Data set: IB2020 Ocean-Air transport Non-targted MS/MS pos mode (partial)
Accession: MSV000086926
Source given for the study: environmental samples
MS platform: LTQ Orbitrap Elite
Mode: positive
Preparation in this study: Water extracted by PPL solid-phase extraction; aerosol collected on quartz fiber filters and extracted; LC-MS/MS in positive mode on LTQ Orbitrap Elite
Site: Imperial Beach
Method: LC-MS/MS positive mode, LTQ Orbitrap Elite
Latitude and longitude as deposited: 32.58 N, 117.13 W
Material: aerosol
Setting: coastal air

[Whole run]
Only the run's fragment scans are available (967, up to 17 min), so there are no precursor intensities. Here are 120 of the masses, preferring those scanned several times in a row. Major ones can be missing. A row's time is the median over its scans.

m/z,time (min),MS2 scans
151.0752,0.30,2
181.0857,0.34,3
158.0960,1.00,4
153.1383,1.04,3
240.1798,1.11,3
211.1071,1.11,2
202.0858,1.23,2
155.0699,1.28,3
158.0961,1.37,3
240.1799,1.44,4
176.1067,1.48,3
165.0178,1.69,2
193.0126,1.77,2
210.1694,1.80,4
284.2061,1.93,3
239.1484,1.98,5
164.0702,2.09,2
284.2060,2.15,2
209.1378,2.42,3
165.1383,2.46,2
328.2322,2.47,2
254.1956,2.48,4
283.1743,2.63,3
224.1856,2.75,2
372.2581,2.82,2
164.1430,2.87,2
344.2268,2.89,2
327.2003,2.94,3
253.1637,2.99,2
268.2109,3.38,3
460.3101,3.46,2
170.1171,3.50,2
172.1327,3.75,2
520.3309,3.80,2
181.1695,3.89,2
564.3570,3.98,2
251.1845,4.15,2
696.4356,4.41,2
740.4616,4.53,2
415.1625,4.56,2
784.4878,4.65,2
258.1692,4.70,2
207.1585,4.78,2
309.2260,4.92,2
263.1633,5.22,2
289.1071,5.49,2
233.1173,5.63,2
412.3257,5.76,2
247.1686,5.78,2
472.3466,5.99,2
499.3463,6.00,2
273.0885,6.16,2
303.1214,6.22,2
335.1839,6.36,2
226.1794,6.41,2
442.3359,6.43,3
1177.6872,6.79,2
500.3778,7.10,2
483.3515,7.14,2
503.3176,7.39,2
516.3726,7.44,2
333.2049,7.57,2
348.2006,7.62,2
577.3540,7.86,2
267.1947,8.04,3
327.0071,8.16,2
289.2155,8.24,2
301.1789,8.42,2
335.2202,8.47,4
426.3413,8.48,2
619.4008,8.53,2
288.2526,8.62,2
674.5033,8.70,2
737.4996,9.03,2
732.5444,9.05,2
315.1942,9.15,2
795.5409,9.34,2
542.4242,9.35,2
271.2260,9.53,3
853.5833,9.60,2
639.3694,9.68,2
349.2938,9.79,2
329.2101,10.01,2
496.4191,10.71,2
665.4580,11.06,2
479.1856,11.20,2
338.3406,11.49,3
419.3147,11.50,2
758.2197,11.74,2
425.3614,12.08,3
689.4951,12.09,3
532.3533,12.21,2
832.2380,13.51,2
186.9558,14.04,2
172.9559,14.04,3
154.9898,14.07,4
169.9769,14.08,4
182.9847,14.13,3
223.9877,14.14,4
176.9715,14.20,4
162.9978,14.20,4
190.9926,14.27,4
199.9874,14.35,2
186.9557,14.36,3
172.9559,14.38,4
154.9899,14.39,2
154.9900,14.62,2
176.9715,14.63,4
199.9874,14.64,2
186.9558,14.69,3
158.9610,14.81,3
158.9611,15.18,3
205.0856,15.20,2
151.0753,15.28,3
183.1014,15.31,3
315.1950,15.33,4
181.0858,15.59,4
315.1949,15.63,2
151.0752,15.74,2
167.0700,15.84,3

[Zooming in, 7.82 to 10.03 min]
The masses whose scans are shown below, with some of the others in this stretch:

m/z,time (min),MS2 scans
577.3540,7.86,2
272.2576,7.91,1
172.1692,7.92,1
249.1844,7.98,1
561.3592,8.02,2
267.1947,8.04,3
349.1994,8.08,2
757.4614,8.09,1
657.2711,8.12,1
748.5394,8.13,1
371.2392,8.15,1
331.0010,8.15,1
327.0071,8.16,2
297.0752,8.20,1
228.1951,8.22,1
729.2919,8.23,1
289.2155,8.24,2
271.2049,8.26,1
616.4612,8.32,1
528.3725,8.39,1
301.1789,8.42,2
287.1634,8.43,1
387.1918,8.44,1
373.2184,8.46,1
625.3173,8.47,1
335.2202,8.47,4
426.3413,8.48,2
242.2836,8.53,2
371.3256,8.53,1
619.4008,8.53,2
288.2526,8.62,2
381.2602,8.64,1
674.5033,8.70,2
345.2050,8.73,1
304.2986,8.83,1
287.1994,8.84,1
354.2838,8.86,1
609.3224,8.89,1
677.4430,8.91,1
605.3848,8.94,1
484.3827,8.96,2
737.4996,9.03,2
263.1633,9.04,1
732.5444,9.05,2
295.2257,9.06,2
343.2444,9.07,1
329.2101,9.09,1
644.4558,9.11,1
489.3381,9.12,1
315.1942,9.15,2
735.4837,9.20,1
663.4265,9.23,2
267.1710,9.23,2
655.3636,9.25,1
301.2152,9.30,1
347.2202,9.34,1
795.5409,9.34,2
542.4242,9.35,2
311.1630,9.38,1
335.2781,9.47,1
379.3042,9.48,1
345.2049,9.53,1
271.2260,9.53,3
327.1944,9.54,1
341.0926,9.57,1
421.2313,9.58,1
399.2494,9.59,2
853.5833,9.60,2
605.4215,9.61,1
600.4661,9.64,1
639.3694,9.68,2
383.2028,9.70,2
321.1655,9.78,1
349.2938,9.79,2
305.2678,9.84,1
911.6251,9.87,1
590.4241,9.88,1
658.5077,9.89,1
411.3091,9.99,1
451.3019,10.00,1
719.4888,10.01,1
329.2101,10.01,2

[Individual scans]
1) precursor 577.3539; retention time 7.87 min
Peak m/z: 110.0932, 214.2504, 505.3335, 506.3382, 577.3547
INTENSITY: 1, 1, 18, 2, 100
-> Ion C27H54NaO11+, likely [M+Na]+ of C27H54O11; structure open.
Structure candidates for C27H54O11 [M+Na]+, most likely first:
  CCCCCCCCOCCOCCOCCOCCOCCOCCOCCOCCOCCC(=O)O 0.49
  none of these 0.51

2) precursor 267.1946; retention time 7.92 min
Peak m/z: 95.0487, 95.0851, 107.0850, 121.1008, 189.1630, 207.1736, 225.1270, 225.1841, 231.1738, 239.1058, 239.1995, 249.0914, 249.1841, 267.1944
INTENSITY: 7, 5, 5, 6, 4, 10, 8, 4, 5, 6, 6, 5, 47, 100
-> The ion is C16H27O3+.

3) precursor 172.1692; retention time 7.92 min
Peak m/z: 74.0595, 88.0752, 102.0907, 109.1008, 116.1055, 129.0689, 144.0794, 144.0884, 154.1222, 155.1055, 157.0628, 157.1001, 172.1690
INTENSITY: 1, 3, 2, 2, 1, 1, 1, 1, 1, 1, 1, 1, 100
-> Ion C10H22NO+, likely [M+H]+ of C10H21NO; structure open.
Structure candidates for C10H21NO [M+H]+, most likely first:
  Decanamide, CCCCCCCCCC(N)=O 0.16
  none of these 0.84

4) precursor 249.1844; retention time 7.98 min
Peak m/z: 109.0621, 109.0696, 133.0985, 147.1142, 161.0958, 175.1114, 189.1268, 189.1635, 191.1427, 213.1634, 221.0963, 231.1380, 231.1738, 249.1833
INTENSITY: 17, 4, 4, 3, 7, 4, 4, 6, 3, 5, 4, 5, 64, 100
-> Ion C16H25O2+, likely [M+H]+ of C16H24O2; structure open.
Structure candidates for C16H24O2 [M+H]+, most likely first:
  CC1=C2CC3CC(CO)C(C)C2(CC1=O)C3(C)C 0.09
  CCC12CCC3=C(C)C(=O)CCC3C1CCC2O 0.03
  C=C1CC2(C)CC3C(C(C)(C)O)CC(C)(C2=O)C13 0.03
  none of these 0.85

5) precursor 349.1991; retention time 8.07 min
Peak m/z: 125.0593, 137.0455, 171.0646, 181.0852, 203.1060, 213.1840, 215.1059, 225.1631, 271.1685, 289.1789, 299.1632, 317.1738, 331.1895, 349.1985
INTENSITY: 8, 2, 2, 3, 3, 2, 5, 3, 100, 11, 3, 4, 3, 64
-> Ion C20H29O5+, likely [M+H]+ of C20H28O5; structure open. A better scan would help confirm this.

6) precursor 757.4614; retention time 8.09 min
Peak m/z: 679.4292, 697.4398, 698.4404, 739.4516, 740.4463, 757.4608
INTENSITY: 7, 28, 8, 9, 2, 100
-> Ion C42H65N2O10+, likely [M+H]+ of C42H64N2O10; structure open.
Structure candidates for C42H64N2O10 [M+H]+, most likely first:
  CNCCNCC1(O)C2OC(=O)C=C2C2C(CC3(O)C2(C)CCC2C3(O)CC3CC(C(C)C4CCCC4)CCC4C(O)CCC2(C=O)C34OC(C)=O)C1O (in silico) 0.05
  CNCCNCC1(O)C2OC(=O)C=C2C2C(CC3(OC(C)=O)C2(C)CCC2C3(O)CC3CC(C(C)C4CCCC4)CCC4C(O)CCC2(C=O)C34O)C1O (in silico) 0.03
  CNCCNCC1(O)C2OC(=O)C=C2C2C(CC3(O)C2(C)CCC2C3(O)CC3CC(C(C)C4CCCC4)CCC4C(OC(C)=O)CCC2(C=O)C34O)C1O (in silico) 0.03
  none of these 0.89

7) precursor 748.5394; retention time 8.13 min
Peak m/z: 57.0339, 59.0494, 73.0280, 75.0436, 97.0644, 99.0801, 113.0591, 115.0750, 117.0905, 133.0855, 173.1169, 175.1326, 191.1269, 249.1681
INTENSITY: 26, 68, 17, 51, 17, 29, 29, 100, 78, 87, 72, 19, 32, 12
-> Ion C36H78NO14+, likely [M+NH4]+ of C36H74O14; structure open.

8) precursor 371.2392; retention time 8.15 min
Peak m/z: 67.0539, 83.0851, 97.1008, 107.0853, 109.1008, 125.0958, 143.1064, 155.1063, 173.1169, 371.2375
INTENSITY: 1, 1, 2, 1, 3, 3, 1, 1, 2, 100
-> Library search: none. Formula candidates: C18H36NaO6+ 0.41; C24H35OS+ 0.08. Fragments with one fitting formula: 173.1169 C9H17O3+, 155.1063 C9H15O2+, 125.0958 C8H13O+, 109.1008 C8H13+, 97.1008 C7H13+.

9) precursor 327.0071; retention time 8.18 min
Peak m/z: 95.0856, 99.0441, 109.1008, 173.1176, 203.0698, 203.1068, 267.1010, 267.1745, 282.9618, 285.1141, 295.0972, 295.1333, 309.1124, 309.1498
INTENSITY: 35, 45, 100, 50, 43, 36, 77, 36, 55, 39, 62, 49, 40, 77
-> Best ion formula, uncertain: C9H19Cl3O4P+. A better scan would help confirm this.

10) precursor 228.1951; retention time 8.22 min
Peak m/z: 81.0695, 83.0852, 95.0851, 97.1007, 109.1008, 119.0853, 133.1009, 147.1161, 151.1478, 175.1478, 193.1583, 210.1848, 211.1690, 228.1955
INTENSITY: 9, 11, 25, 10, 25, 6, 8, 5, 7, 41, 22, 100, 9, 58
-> The ion is C13H26NO2+.

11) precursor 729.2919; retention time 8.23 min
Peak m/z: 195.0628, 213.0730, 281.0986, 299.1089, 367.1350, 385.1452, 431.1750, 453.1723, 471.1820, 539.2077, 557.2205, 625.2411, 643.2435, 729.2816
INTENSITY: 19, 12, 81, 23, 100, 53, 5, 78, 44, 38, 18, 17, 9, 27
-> Ion C32H50NaO17+, likely [M+Na]+ of C32H50O17; structure open.
Structure candidates for C32H50O17 [M+Na]+, most likely first:
  CC(O)CC(=O)OC(C)CC(=O)OC(C)CC(=O)OC(C)CC(=O)OC(C)CC(=O)OC(C)CC(=O)OC(C)CC(=O)OC(C)CC(=O)O (in silico) 0.23
  none of these 0.77

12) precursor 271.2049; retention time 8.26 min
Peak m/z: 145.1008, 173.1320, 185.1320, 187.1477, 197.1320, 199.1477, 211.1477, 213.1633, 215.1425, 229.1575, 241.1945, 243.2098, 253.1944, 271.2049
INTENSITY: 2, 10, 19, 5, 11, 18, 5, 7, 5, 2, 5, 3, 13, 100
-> The ion is C19H27O+.

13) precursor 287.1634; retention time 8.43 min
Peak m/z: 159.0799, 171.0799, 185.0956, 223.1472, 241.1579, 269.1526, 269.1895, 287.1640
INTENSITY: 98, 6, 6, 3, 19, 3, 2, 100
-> The ion is C18H23O3+.

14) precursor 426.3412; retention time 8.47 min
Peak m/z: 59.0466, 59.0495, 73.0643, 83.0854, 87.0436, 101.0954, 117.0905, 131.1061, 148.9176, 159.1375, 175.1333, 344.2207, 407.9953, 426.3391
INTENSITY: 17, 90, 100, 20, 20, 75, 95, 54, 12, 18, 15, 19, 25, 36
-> Ion C21H48NO7+, likely [M+NH4]+ of C21H44O7; structure open. Class: Organooxygen compounds.
Structure candidates for C21H44O7 [M+NH4]+, most likely first:
  CC(O)COC(C)COC(C)COC(C)COC(C)COC(C)COC(C)C (in silico) 0.12
  CC(C)OC(C)COC(C)COC(C)COC(C)COC(C)COC(C)CO 0.09
  none of these 0.79

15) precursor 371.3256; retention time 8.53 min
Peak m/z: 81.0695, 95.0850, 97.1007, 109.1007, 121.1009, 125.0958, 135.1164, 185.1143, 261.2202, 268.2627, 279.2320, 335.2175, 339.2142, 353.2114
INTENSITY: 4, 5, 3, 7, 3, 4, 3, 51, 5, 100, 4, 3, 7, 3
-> The ion is C21H43N2O3+.

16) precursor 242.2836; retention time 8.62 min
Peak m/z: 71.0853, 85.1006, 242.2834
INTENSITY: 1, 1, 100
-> The ion is C16H36N+.

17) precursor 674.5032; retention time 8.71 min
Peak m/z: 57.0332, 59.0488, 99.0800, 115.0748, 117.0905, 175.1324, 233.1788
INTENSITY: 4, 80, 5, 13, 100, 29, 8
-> [M+NH4]+ of C33H68O12: PPG (11), CC(O)COC(C)COC(C)COC(C)COC(C)COC(C)COC(C)COC(C)COC(C)COC(C)COC(C)CO.
Structure candidates for C33H68O12 [M+NH4]+, most likely first:
  PPG (11), CC(O)COC(C)COC(C)COC(C)COC(C)COC(C)COC(C)COC(C)COC(C)COC(C)COC(C)CO 0.94
  none of these 0.06

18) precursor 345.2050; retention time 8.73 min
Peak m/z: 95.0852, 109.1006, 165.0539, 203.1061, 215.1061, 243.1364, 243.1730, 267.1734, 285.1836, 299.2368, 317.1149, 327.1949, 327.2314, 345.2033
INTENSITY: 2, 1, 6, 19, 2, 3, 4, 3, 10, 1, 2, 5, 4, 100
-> The ion is C21H29O4+.

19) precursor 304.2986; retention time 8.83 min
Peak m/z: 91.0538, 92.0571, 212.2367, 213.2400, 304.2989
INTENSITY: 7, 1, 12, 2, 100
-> [M]+ of C21H38N: Benzododecinium, CCCCCCCCCCCC[N+](C)(C)Cc1ccccc1, or an isomer much like it.

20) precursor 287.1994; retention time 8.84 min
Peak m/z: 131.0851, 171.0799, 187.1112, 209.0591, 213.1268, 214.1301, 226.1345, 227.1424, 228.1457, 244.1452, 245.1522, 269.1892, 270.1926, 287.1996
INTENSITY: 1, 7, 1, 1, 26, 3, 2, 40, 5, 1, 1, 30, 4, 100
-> Ion C19H27O2+, likely [M+H]+ of C19H26O2; structure open. Class: Prenol lipids.
Structure candidates for C19H26O2 [M+H]+, most likely first:
  19-Nor-4-hydroxyabieta-8,11,13-trien-7-one, CC(C)c1ccc2c(c1)C(=O)CC1C(C)(O)CCCC21C 0.40
  1,12-dihydroxy-20-norabieta-5(10),8,11,13-tetraene, CC(C)c1cc2c(cc1O)C1=C(CC2)C(C)(C)CCC1O 0.10
  COc1cc2c(cc1C(C)C)C=C1C(C)(O)CCCC12C 0.06
  none of these 0.44

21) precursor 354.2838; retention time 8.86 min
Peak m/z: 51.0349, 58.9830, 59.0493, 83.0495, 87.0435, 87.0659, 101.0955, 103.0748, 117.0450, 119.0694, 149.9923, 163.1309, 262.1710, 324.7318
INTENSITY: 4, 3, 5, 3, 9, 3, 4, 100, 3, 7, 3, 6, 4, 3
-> Ion C17H40NO6+, likely [M+NH4]+ of C17H36O6; structure open.
Structure candidates for C17H36O6 [M+NH4]+, most likely first:
  CCCCOCCOCCOCOCCOCCOCCCC 0.42
  none of these 0.58

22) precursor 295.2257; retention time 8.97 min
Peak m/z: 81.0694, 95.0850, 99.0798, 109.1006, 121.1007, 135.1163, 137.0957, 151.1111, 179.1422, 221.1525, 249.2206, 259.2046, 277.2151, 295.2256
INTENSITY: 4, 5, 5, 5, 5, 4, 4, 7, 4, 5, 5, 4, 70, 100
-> Ion C18H31O3+, likely [M+H]+ of C18H30O3; structure open.

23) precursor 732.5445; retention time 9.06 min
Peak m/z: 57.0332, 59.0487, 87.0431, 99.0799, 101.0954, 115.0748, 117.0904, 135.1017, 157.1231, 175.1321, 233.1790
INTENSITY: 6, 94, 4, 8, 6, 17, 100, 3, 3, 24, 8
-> [M+NH4]+ of C36H74O13: PPG (12), CC(O)COC(C)COC(C)COC(C)COC(C)COC(C)COC(C)COC(C)COC(C)COC(C)COC(C)COC(C)CO. Class: Organooxygen compounds.
Structure candidates for C36H74O13 [M+NH4]+, most likely first:
  PPG (12), CC(O)COC(C)COC(C)COC(C)COC(C)COC(C)COC(C)COC(C)COC(C)COC(C)COC(C)COC(C)CO 0.94
  none of these 0.06

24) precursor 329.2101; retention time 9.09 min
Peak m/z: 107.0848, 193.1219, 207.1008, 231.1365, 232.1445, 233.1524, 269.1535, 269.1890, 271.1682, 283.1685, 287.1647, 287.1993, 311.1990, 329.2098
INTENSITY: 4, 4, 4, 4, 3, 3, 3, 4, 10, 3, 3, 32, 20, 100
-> The ion is C21H29O3+.

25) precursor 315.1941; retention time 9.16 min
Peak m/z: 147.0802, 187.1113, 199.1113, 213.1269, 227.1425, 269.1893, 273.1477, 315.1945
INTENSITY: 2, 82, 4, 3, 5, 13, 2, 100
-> [M+H]+, C20H26O3, CC(C)c1ccc2c(c1)C(=O)CC1C(C)(C(=O)O)CCCC21C, 1,4a-dimethyl-9-oxo-7-propan-2-yl-3,4,10,10a-tetrahydro-2H-phenanthrene-1-carboxylic acid [level 2]

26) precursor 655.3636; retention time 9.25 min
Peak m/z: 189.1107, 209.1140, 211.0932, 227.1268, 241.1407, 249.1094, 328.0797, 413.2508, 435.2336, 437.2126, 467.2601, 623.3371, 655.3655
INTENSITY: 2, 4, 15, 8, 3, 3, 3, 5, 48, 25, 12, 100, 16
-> Ion C32H56NaO12+, likely [M+Na]+ of C32H56O12; structure open.

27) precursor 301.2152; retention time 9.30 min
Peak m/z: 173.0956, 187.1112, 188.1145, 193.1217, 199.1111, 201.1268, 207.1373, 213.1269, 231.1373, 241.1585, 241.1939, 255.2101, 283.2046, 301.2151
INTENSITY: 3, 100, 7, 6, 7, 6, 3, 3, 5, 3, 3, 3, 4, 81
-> Ion C20H29O2+, likely [M+H]+ of C20H28O2; structure open.

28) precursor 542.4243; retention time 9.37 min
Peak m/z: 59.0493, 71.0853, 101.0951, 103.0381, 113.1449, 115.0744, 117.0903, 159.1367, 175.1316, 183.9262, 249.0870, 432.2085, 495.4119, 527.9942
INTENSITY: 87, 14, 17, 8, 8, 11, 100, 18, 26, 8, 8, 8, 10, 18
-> Ion C27H60NO9+, likely [M+NH4]+ of C27H56O9; structure open. Class: Organooxygen compounds.
Structure candidates for C27H56O9 [M+NH4]+, most likely first:
  CCCOC(C)COC(C)COC(C)COC(C)COC(C)COC(C)COC(C)COC(C)CO 0.21
  CC(O)COC(C)COC(C)COC(C)COC(C)COC(C)COC(C)COC(C)COC(C)C (in silico) 0.15
  none of these 0.64

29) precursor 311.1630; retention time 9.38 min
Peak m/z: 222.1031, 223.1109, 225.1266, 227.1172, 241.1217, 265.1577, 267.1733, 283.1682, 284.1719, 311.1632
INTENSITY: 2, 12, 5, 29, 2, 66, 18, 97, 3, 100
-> The ion is C20H23O3+.

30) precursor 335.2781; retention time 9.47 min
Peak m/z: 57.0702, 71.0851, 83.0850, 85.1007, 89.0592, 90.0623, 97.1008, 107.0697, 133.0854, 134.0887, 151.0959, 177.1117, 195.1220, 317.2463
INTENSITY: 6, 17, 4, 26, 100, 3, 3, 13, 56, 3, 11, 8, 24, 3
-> Ion C18H39O5+, likely [M+H]+ of C18H38O5; structure open. Class: Organooxygen compounds.

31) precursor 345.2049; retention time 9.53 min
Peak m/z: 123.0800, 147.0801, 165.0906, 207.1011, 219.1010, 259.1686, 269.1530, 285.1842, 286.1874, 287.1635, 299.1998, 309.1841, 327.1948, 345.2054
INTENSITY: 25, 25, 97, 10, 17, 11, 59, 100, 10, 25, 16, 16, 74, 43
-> The ion is C21H29O4+.

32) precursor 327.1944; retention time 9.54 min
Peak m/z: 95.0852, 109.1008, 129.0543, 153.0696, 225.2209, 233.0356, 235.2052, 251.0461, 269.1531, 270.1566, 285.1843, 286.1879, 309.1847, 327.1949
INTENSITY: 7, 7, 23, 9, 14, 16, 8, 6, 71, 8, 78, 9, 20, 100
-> The ion is C21H27O3+.

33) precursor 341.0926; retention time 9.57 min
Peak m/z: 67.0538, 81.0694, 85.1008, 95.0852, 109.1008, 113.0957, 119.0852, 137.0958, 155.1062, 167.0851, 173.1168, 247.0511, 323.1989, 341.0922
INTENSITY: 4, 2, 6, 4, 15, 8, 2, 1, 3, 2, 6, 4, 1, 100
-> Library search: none. Formula candidates: C19H18O4P+ 0.86; C20H18ClO3+ 0.10. The first would be C19H17O4P as [M+H]+. Fragments with one fitting formula: 113.0957 C7H13O+, 109.1008 C8H13+, 95.0852 C7H11+, 85.1008 C6H13+, 67.0538 C5H7+.

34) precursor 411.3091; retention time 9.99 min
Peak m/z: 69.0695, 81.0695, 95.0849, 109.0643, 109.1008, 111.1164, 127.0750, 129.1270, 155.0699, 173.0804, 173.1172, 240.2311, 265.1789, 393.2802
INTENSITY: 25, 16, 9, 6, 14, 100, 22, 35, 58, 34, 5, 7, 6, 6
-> The ion is C24H43O5+.

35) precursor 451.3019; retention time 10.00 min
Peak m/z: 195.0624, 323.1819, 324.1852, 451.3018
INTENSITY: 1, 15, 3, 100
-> The ion is C24H44NaO6+.

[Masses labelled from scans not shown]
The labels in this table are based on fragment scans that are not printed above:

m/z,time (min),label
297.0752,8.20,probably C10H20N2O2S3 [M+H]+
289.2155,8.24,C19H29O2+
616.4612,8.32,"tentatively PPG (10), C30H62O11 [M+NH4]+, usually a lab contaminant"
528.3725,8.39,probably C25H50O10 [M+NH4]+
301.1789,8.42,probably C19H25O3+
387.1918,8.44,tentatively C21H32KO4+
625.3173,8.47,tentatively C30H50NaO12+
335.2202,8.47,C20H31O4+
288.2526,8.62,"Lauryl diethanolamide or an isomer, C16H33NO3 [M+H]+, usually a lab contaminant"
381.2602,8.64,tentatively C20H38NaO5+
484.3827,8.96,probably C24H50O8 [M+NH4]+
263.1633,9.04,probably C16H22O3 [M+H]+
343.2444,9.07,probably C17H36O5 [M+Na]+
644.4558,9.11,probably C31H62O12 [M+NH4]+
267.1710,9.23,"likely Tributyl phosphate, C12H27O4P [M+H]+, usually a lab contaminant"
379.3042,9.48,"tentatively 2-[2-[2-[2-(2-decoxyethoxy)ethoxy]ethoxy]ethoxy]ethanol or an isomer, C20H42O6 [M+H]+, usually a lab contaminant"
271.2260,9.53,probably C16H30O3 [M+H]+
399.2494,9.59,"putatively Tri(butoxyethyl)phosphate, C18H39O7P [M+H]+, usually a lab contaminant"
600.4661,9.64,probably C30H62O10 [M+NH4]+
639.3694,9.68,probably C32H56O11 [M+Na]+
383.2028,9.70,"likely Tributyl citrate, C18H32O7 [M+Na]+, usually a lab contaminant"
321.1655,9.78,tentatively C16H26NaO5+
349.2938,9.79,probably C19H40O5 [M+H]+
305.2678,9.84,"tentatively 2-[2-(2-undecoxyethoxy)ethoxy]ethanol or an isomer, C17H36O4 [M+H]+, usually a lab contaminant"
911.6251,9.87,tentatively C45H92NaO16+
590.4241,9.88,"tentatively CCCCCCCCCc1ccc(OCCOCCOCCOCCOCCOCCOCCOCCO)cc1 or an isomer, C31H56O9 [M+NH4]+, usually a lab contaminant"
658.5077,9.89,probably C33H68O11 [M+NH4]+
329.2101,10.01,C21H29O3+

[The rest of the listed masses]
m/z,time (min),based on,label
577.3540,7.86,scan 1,probably C27H54O11 [M+Na]+
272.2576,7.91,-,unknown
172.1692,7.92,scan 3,probably C10H21NO [M+H]+
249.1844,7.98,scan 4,probably C16H24O2 [M+H]+
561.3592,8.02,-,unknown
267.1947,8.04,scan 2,C16H27O3+
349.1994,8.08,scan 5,probably C20H28O5 [M+H]+
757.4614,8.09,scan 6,probably C42H64N2O10 [M+H]+
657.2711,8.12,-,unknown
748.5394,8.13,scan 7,probably C36H74O14 [M+NH4]+
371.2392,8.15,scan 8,unknown
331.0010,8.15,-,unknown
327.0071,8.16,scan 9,tentatively C9H19Cl3O4P+
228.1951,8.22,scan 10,C13H26NO2+
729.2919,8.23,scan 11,probably C32H50O17 [M+Na]+
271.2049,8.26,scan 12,C19H27O+
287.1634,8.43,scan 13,C18H23O3+
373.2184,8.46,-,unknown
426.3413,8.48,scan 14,probably C21H44O7 [M+NH4]+
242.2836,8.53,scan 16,C16H36N+
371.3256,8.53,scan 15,C21H43N2O3+
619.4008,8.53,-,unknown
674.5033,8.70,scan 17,"PPG (11), C33H68O12 [M+NH4]+, usually a lab contaminant"
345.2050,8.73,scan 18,C21H29O4+
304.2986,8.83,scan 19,"Benzododecinium or an isomer, C21H38N [M]+, usually a lab contaminant"
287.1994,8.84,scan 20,probably C19H26O2 [M+H]+
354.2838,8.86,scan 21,probably C17H36O6 [M+NH4]+
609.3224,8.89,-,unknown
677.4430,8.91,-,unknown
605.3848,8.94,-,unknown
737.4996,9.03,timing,"probably [M+Na]+ of the molecule that gives 732.5444 (PPG (12)), usually a lab contaminant"
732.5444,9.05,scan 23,"PPG (12), C36H74O13 [M+NH4]+, usually a lab contaminant"
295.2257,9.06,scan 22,probably C18H30O3 [M+H]+
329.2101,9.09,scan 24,C21H29O3+
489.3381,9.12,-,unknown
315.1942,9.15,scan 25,"putatively 1,4a-dimethyl-9-oxo-7-propan-2-yl-3,4,10,10a-tetrahydro-2H-phenanthrene-1-carboxylic acid, C20H26O3 [M+H]+"
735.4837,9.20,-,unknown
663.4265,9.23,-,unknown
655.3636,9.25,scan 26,probably C32H56O12 [M+Na]+
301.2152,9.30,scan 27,probably C20H28O2 [M+H]+
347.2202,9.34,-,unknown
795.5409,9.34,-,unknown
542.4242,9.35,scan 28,probably C27H56O9 [M+NH4]+
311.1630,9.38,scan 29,C20H23O3+
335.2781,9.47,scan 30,probably C18H38O5 [M+H]+
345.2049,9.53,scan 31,C21H29O4+
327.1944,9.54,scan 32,C21H27O3+
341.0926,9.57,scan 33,unknown
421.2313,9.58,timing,"probably [M+Na]+ of the molecule that gives 399.2494 (putatively Tri(butoxyethyl)phosphate), usually a lab contaminant"
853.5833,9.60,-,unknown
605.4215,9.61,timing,probably [M+Na]+ of the molecule that gives 600.4661 (C30H62O10)
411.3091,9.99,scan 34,C24H43O5+
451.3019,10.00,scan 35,C24H44NaO6+
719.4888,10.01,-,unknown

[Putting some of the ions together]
- At 9.05 min, 2 masses probably come from one molecule, PPG (12) (C36H74O13), usually a lab contaminant: 732.5444 [M+NH4]+ and 737.4996 [M+Na]+.
- At 9.59 min, 2 masses probably come from one molecule, putatively Tri(butoxyethyl)phosphate (C18H39O7P), usually a lab contaminant: 399.2494 [M+H]+ and 421.2313 [M+Na]+.
- At 9.64 min, 2 masses probably come from one molecule, C30H62O10: 600.4661 [M+NH4]+ and 605.4215 [M+Na]+.